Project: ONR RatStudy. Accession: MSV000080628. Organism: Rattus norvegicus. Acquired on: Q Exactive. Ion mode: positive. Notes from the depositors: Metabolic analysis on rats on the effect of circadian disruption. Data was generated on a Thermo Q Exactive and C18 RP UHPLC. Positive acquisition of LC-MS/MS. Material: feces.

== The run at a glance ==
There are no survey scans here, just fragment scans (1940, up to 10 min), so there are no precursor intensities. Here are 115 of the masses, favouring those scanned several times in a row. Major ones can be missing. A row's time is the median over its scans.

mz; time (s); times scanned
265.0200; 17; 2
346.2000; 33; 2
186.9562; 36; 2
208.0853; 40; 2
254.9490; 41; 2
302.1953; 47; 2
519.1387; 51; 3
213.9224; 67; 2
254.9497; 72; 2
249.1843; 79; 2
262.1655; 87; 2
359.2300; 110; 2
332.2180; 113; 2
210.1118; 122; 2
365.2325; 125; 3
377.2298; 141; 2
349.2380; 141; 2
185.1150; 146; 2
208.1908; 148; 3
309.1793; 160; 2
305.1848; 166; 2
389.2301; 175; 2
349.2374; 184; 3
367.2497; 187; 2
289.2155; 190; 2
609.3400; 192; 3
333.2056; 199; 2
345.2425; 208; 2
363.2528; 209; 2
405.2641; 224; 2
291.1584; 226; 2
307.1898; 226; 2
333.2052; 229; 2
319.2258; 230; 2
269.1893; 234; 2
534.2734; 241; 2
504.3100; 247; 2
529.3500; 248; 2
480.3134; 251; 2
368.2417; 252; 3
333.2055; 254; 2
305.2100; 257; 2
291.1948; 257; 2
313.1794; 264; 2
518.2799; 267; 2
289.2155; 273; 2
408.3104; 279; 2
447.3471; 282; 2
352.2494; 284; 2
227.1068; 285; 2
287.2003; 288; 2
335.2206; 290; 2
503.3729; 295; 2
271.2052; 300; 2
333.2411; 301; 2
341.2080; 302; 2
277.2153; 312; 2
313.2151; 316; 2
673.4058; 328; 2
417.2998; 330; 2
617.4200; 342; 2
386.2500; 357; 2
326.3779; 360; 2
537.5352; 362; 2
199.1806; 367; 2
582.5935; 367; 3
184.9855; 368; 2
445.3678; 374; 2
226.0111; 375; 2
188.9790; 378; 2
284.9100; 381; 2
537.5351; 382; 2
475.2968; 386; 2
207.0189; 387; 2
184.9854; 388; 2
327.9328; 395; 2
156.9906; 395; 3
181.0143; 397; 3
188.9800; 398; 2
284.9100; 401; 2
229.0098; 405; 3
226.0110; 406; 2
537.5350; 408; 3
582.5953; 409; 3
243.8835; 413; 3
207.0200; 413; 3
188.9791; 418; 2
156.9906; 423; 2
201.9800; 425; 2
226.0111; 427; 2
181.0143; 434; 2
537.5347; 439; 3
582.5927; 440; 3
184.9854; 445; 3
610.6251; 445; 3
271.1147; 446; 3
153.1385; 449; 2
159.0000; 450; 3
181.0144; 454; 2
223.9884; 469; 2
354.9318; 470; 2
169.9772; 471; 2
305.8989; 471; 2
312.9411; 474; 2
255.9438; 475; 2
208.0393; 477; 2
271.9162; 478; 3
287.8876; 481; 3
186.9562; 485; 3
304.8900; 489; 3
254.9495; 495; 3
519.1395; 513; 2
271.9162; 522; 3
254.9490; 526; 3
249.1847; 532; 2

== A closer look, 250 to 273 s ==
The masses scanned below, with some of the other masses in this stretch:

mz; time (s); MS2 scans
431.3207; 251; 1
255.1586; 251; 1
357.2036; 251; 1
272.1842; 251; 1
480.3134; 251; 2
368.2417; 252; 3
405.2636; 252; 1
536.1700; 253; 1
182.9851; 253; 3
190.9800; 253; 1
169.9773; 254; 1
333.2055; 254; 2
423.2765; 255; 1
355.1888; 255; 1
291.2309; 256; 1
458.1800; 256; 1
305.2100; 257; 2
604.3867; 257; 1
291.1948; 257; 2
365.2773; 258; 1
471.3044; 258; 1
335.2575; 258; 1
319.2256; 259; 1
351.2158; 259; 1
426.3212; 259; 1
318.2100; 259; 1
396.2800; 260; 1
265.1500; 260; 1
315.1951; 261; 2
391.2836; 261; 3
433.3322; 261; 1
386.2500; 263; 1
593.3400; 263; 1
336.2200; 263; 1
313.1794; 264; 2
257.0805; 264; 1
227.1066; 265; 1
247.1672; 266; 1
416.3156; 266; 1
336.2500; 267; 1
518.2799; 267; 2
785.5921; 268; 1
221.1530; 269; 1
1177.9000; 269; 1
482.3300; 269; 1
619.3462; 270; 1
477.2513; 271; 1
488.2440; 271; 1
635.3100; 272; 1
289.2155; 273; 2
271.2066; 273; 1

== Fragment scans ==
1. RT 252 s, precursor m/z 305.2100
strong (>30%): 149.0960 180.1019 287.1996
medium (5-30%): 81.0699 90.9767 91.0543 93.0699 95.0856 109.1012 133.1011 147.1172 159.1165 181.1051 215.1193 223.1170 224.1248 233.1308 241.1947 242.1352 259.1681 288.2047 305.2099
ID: Ion formula probably C19H29O3+.

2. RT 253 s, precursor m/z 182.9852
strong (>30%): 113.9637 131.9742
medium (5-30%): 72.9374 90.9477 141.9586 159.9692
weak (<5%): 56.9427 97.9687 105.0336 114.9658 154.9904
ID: Likely inorganic or metal-containing ion. Confidence 0.80.

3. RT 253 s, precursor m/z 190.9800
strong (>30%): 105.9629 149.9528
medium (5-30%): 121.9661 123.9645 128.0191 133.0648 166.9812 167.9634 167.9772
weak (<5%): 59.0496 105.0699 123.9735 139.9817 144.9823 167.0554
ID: Likely inorganic or metal-containing ion. Confidence 0.80.

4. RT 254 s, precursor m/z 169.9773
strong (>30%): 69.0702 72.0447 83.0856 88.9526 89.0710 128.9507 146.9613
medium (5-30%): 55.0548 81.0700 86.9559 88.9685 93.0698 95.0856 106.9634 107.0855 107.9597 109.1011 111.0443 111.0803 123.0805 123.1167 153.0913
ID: No confident match or formula.

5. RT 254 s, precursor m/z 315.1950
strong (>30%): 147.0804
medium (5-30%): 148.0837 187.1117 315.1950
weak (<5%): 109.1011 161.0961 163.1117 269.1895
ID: C20H27O3+; most likely C20H26O3 as [M+H]+. No structure assigned. Confidence 0.78.
Fragment ions: m/z 147.0804 C10H11O+; m/z 187.1117 C13H15O+; m/z 269.1895 C19H25O+ (CH2O2 lost); m/z 315.1950 C20H27O3+ (precursor)
Chance of each structure for C20H26O3 [M+H]+: CC(C)c1ccc2c(c1)C(=O)CC1C(C)(C(=O)O)CCCC21C, p=0.31; C=C(C)c1ccc2c(c1)CCC1C(C)(CCCC1(C)C(=O)O)O2, p=0.04; 12-Oxograndiflorenic acid, C=C1CC23CCC4C(C)(C(=O)O)CCCC4(C)C2=CC(=O)C1C3, p=0.03; other, p=0.62

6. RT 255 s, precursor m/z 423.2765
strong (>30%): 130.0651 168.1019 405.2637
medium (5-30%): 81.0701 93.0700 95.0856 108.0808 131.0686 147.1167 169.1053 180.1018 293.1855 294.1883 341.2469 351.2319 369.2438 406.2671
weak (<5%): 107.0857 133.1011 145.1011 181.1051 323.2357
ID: Ion formula probably C24H39O6+. A better scan would help confirm this. Some main peaks are unassigned, so the spectrum may be mixed.

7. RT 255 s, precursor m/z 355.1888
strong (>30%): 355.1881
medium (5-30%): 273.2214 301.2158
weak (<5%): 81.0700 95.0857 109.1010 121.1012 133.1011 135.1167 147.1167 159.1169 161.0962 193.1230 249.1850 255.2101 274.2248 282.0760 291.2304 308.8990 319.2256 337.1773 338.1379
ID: Ion formula probably C20H28NaO4+. Another ion of the same compound would help confirm this. Confidence 0.69.
Fragment ions: m/z 81.0700 C6H9+; m/z 95.0857 C7H11+; m/z 109.1010 C8H13+; m/z 121.1012 C9H13+; m/z 133.1011 C10H13+; m/z 135.1167 C10H15+; m/z 147.1167 C11H15+; m/z 159.1169 C12H15+; m/z 161.0962 C11H13O+; m/z 193.1230 C12H17O2+; m/z 249.1850 C16H25O2+; m/z 337.1773 C20H26NaO3+ (H2O lost); m/z 355.1881 C20H28NaO4+ (precursor)

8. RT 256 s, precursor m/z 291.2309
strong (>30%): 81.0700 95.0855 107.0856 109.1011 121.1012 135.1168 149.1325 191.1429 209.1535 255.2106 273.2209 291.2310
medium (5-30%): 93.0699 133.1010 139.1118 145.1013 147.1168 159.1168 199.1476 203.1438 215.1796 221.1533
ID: Ion formula C19H31O2+; adduct and structure open. Confidence 1.00.
Fragment ions: m/z 81.0700 C6H9+; m/z 93.0699 C7H9+; m/z 95.0855 C7H11+; m/z 107.0856 C8H11+; m/z 109.1011 C8H13+; m/z 121.1012 C9H13+; m/z 133.1010 C10H13+; m/z 135.1168 C10H15+; m/z 139.1118 C9H15O+; m/z 145.1013 C11H13+; m/z 147.1168 C11H15+; m/z 149.1325 C11H17+; m/z 159.1168 C12H15+; m/z 191.1429 C13H19O+; m/z 203.1438 C14H19O+ (C5H12O lost); m/z 209.1535 C13H21O2+ (C6H10 lost); m/z 215.1796 C16H23+ (C3H8O2 lost); m/z 221.1533 C14H21O2+ (C5H10 lost); m/z 255.2106 C19H27+ (2 H2O lost); m/z 273.2209 C19H29O+ (H2O lost); m/z 291.2310 C19H31O2+ (precursor)

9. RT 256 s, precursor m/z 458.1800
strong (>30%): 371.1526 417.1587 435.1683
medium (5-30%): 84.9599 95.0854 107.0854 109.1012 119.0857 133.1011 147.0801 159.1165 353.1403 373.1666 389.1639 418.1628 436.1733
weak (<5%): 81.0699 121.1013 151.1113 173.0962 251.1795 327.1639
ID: Small ions: 159.1165 C12H15+, 133.1011 C10H13+, 119.0857 C9H11+, 109.1012 C8H13+, 107.0854 C8H11+, 95.0854 C7H11+.

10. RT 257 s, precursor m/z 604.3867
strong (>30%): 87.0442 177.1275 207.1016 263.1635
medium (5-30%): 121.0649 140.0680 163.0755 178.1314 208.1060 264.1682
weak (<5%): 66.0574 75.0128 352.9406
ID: [M+NH4]+ of C34H50O8, probably Cc1cc(CCC(=O)OCCOCCOCCOC(=O)CCc2cc(C)c(O)c(C(C)(C)C)c2)cc(C(C)(C)C)c1O. Confidence 0.85. Class: Benzene and substituted derivatives.
Fragment ions: m/z 87.0442 C4H7O2+; m/z 121.0649 C8H9O+; m/z 163.0755 C10H11O2+; m/z 177.1275 C12H17O+ (piece *Cc1cc(C)c(O)c(C(C)(C)C)c1); m/z 207.1016 C12H15O3+; m/z 263.1635 C16H23O3+ (piece *CCOC(=O)CCc1cc(C)c(O)c(C(C)(C)C)c1)
Chance of each structure for C34H50O8 [M+NH4]+: Cc1cc(CCC(=O)OCCOCCOCCOC(=O)CCc2cc(C)c(O)c(C(C)(C)C)c2)cc(C(C)(C)C)c1O, p=0.85; other, p=0.15

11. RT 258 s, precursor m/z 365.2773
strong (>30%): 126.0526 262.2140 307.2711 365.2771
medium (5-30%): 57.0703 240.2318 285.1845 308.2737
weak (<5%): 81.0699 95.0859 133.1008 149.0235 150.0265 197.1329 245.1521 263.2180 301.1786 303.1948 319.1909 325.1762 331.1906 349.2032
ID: [M+Na]+ of C19H38N2O3; probably Lauramidopropyl betaine, CCCCCCCCCCCC(=O)NCCC[N+](C)(C)CC(=O)[O-] or a near isomer. Confidence 0.88. Class: Carboxylic acids and derivatives.
Fragment ions: m/z 57.0703 C4H9+; m/z 81.0699 C6H9+; m/z 95.0859 C7H11+; m/z 126.0526 C4H9NNaO2+; m/z 133.1008 C10H13+; m/z 197.1329 C15H17+; m/z 240.2318 C15H30NO+; m/z 262.2140 C15H29NNaO+; m/z 307.2711 C17H36N2NaO+ (C2H2O2 lost); m/z 365.2771 C19H38N2NaO3+ (precursor)

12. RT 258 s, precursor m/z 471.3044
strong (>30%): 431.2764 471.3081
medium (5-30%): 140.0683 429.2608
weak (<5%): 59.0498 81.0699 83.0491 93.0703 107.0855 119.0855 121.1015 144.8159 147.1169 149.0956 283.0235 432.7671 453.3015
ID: Ion formula probably C27H44NaO5+. A better scan would help confirm this. Confidence 0.66.
Fragment ions: m/z 59.0498 C3H7O+; m/z 81.0699 C6H9+; m/z 83.0491 C5H7O+; m/z 93.0703 C7H9+; m/z 107.0855 C8H11+; m/z 119.0855 C9H11+; m/z 121.1015 C9H13+; m/z 147.1169 C11H15+; m/z 149.0956 C10H13O+; m/z 429.2608 C24H38NaO5+ (C3H6 lost); m/z 471.3081 C27H44NaO5+ (precursor)

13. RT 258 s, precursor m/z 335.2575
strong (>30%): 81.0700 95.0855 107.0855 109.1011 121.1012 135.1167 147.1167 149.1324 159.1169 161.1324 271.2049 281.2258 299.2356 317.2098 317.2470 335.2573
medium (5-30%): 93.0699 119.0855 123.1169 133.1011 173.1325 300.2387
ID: Tentative: 11-Keto-pregnanediol (C21H34O3, [M+H]+), CC(O)C1CCC2C3CCC4CC(O)CCC4(C)C3C(=O)CC12C, or a close isomer.
Fragment ions: m/z 95.0855 C7H11+; m/z 107.0855 C8H11+; m/z 109.1011 C8H13+; m/z 119.0855 C9H11+; m/z 121.1012 C9H13+; m/z 123.1169 C9H15+; m/z 133.1011 C10H13+; m/z 135.1167 C10H15+; m/z 147.1167 C11H15+; m/z 149.1324 C11H17+; m/z 159.1169 C12H15+; m/z 161.1324 C12H17+; m/z 173.1325 C13H17+; m/z 281.2258 C21H29+ (3 H2O lost); m/z 299.2356 C21H31O+ (2 H2O lost); m/z 317.2470 C21H33O2+ (H2O lost); m/z 335.2573 C21H35O3+ (precursor)

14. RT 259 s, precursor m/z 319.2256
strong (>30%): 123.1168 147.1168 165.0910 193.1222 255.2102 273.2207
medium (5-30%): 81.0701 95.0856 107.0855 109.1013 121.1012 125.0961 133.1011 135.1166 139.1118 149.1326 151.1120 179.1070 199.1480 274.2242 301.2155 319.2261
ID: Ion formula C20H31O3+; adduct and structure open. Confidence 1.00. Class: Prenol lipids.
Fragment ions: m/z 81.0701 C6H9+; m/z 95.0856 C7H11+; m/z 107.0855 C8H11+; m/z 109.1013 C8H13+; m/z 121.1012 C9H13+; m/z 123.1168 C9H15+; m/z 125.0961 C8H13O+; m/z 133.1011 C10H13+; m/z 135.1166 C10H15+; m/z 139.1118 C9H15O+; m/z 147.1168 C11H15+; m/z 149.1326 C11H17+; m/z 151.1120 C10H15O+; m/z 165.0910 C10H13O2+; m/z 179.1070 C11H15O2+; m/z 193.1222 C12H17O2+; m/z 199.1480 C15H19+; m/z 255.2102 C19H27+ (CH2O2 + H2O lost); m/z 273.2207 C19H29O+ (CH2O2 lost); m/z 301.2155 C20H29O2+ (H2O lost); m/z 319.2261 C20H31O3+ (precursor)

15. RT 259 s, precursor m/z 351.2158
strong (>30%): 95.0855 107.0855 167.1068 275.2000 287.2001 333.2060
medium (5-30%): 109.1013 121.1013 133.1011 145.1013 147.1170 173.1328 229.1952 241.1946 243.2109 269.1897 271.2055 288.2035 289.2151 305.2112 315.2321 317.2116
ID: Ion formula C20H31O5+; adduct and structure open. A better scan would help confirm this. Confidence 0.95.
Fragment ions: m/z 95.0855 C7H11+; m/z 107.0855 C8H11+; m/z 109.1013 C8H13+; m/z 121.1013 C9H13+; m/z 133.1011 C10H13+; m/z 145.1013 C11H13+; m/z 147.1170 C11H15+; m/z 167.1068 C10H15O2+; m/z 173.1328 C13H17+; m/z 229.1952 C17H25+; m/z 241.1946 C18H25+; m/z 243.2109 C18H27+; m/z 269.1897 C19H25O+; m/z 271.2055 C19H27O+ (CH4O4 lost); m/z 275.2000 C18H27O2+ (C2H4O3 lost); m/z 287.2001 C19H27O2+ (CH2O2 + H2O lost); m/z 289.2151 C19H29O2+ (CH2O3 lost); m/z 305.2112 C19H29O3+ (CH2O2 lost); m/z 333.2060 C20H29O4+ (H2O lost)

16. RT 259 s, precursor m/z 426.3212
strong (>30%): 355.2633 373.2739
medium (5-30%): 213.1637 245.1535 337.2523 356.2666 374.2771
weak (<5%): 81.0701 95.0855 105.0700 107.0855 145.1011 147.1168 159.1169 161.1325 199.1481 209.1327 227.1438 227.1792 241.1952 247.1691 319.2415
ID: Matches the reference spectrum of cholic acid. Formula C24H40O5, ion [M+NH4]+, structure CC(CCC(=O)O)C1CCC2C3C(O)CC4CC(O)CCC4(C)C3CC(O)C12C.
Fragment ions: m/z 81.0701 C6H9+; m/z 95.0855 C7H11+; m/z 105.0700 C8H9+; m/z 107.0855 C8H11+; m/z 145.1011 C11H13+; m/z 147.1168 C11H15+; m/z 159.1169 C12H15+; m/z 161.1325 C12H17+; m/z 199.1481 C15H19+; m/z 209.1327 C16H17+; m/z 213.1637 C16H21+; m/z 227.1438 C16H19O+; m/z 227.1792 C17H23+; m/z 337.2523 C24H33O+; m/z 355.2633 C24H35O2+; m/z 373.2739 C24H37O3+ (2 H2O + NH3 lost)

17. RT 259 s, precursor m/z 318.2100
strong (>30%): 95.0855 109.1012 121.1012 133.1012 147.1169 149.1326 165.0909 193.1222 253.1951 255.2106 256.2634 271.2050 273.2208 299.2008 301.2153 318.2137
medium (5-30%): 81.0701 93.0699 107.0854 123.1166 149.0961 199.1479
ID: Small ions: 123.1166 C9H15+, 109.1012 C8H13+, 107.0854 C8H11+, 95.0855 C7H11+, 93.0699 C7H9+, 81.0701 C6H9+.

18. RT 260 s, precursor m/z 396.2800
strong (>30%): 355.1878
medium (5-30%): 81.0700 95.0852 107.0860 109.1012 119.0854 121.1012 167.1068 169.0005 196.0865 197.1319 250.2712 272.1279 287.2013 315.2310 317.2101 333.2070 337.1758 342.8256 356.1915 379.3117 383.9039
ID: Small ions: 121.1012 C9H13+, 119.0854 C9H11+, 109.1012 C8H13+, 107.0860 C8H11+, 95.0852 C7H11+, 81.0700 C6H9+.

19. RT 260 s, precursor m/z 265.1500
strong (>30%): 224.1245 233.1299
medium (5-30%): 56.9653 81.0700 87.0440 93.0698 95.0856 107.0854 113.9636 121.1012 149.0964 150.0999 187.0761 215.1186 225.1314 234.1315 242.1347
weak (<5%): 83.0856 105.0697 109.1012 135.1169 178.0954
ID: Not annotated.

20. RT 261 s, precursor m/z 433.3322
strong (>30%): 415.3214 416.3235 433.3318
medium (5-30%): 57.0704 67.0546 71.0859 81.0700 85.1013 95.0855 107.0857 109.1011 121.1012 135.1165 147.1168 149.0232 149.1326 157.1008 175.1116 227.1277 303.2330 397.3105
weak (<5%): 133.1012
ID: Ion formula C27H45O4+; adduct and structure open. Confidence 1.00. Class: Steroids and steroid derivatives.
Fragment ions: m/z 57.0704 C4H9+; m/z 67.0546 C5H7+; m/z 71.0859 C5H11+; m/z 81.0700 C6H9+; m/z 85.1013 C6H13+; m/z 95.0855 C7H11+; m/z 107.0857 C8H11+; m/z 109.1011 C8H13+; m/z 121.1012 C9H13+; m/z 133.1012 C10H13+; m/z 135.1165 C10H15+; m/z 147.1168 C11H15+; m/z 149.0232 C8H5O3+; m/z 149.1326 C11H17+; m/z 157.1008 C12H13+; m/z 175.1116 C12H15O+; m/z 227.1277 C12H19O4+; m/z 303.2330 C20H31O2+; m/z 397.3105 C27H41O2+ (2 H2O lost); m/z 415.3214 C27H43O3+ (H2O lost); m/z 433.3318 C27H45O4+ (precursor)

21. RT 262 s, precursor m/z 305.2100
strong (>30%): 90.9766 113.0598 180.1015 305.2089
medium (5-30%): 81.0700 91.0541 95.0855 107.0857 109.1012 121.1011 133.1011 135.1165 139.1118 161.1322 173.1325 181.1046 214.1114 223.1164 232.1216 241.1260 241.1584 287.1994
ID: Ion formula C19H29O3+; adduct and structure open. Confidence 0.97.
Fragment ions: m/z 81.0700 C6H9+; m/z 91.0541 C7H7+; m/z 95.0855 C7H11+; m/z 107.0857 C8H11+; m/z 109.1012 C8H13+; m/z 113.0598 C6H9O2+; m/z 121.1011 C9H13+; m/z 133.1011 C10H13+; m/z 135.1165 C10H15+; m/z 139.1118 C9H15O+; m/z 161.1322 C12H17+; m/z 173.1325 C13H17+; m/z 241.1584 C17H21O+; m/z 287.1994 C19H27O2+ (H2O lost); m/z 305.2089 C19H29O3+ (precursor)
Chance of each structure for C19H28O3 [M+H]+: 11-Ketoandrosterone, CC12CC(=O)C3C(CCC4CC(O)CCC43C)C1CCC2=O, p=0.10; CC12CCC3C(C(=O)CC4CCC(=O)CC43C)C1CCC2O, p=0.04; other, p=0.86

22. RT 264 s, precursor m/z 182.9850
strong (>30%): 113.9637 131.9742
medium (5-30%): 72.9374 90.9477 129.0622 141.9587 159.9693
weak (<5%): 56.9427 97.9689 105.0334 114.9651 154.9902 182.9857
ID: Likely inorganic or metal-containing ion. Confidence 0.80.

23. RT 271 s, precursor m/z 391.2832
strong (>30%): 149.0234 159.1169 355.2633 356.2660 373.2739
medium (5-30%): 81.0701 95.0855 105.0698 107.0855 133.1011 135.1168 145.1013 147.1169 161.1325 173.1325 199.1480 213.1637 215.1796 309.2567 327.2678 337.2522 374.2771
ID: Ion formula C24H39O4+; adduct and structure open. Confidence 1.00.
Fragment ions: m/z 81.0701 C6H9+; m/z 95.0855 C7H11+; m/z 105.0698 C8H9+; m/z 107.0855 C8H11+; m/z 133.1011 C10H13+; m/z 135.1168 C10H15+; m/z 145.1013 C11H13+; m/z 147.1169 C11H15+; m/z 149.0234 C8H5O3+; m/z 159.1169 C12H15+; m/z 161.1325 C12H17+; m/z 173.1325 C13H17+; m/z 199.1480 C15H19+; m/z 213.1637 C16H21+; m/z 215.1796 C16H23+; m/z 309.2567 C23H33+; m/z 327.2678 C23H35O+ (CH2O2 + H2O lost); m/z 337.2522 C24H33O+ (3 H2O lost); m/z 355.2633 C24H35O2+ (2 H2O lost); m/z 373.2739 C24H37O3+ (H2O lost)

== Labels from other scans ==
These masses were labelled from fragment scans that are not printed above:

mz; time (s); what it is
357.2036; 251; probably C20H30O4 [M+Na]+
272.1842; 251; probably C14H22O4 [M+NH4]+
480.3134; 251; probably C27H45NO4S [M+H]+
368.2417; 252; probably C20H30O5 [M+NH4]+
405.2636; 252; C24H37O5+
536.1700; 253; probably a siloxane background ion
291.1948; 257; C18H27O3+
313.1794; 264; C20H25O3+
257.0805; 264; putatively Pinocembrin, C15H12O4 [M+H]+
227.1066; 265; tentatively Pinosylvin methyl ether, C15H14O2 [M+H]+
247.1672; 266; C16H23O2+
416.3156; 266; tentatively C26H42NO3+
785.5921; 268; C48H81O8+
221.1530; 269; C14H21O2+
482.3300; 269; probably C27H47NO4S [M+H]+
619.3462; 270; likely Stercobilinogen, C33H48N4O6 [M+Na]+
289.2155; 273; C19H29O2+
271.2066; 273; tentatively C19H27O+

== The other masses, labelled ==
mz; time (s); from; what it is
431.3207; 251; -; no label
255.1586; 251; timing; probably [M+H]+ of the molecule that gives 272.1842 (C14H22O4)
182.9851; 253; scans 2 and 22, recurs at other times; probably an inorganic or metal-containing ion (perhaps background, or a peak's tail)
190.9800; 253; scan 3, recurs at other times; probably an inorganic or metal-containing ion (perhaps background, or a peak's tail)
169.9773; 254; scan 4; no label
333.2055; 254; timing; probably [M+H-H2O]+ of the molecule that gives 368.2417 (C20H30O5)
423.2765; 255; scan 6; tentatively C24H39O6+ (the spectrum may be mixed)
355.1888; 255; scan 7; tentatively C20H28NaO4+
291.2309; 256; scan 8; C19H31O2+
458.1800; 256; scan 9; no label
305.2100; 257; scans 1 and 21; tentatively C19H29O3+
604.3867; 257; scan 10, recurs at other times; likely Cc1cc(CCC(=O)OCCOCCOCCOC(=O)CCc2cc(C)c(O)c(C(C)(C)C)c2)cc(C(C)(C)C)c1O, C34H50O8 [M+NH4]+, usually a lab contaminant (perhaps background, or a peak's tail)
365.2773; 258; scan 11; likely Lauramidopropyl betaine or an isomer, C19H38N2O3 [M+Na]+, usually a lab contaminant
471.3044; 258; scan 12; tentatively C27H44NaO5+
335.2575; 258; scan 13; tentatively 11-Keto-pregnanediol or an isomer, C21H34O3 [M+H]+
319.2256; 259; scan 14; C20H31O3+
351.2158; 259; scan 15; probably C20H31O5+
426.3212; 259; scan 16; putatively cholic acid, C24H40O5 [M+NH4]+
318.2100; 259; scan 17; no label
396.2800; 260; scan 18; no label
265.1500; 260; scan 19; no label
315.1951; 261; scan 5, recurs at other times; probably C20H26O3 [M+H]+ (perhaps background, or a peak's tail)
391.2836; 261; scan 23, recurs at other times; C24H39O4+ (perhaps background, or a peak's tail)
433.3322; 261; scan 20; C27H45O4+
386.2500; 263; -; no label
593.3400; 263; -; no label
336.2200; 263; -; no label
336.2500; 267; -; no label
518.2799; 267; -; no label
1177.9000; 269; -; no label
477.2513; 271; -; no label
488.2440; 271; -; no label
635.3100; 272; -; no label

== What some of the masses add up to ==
- At 251 s, 2 masses probably come from one molecule, C14H22O4: 272.1842 [M+NH4]+ and 255.1586 [M+H]+.
- At 252 s, 2 masses probably come from one molecule, C20H30O5: 368.2417 [M+NH4]+ and 333.2055 [M+H-H2O]+.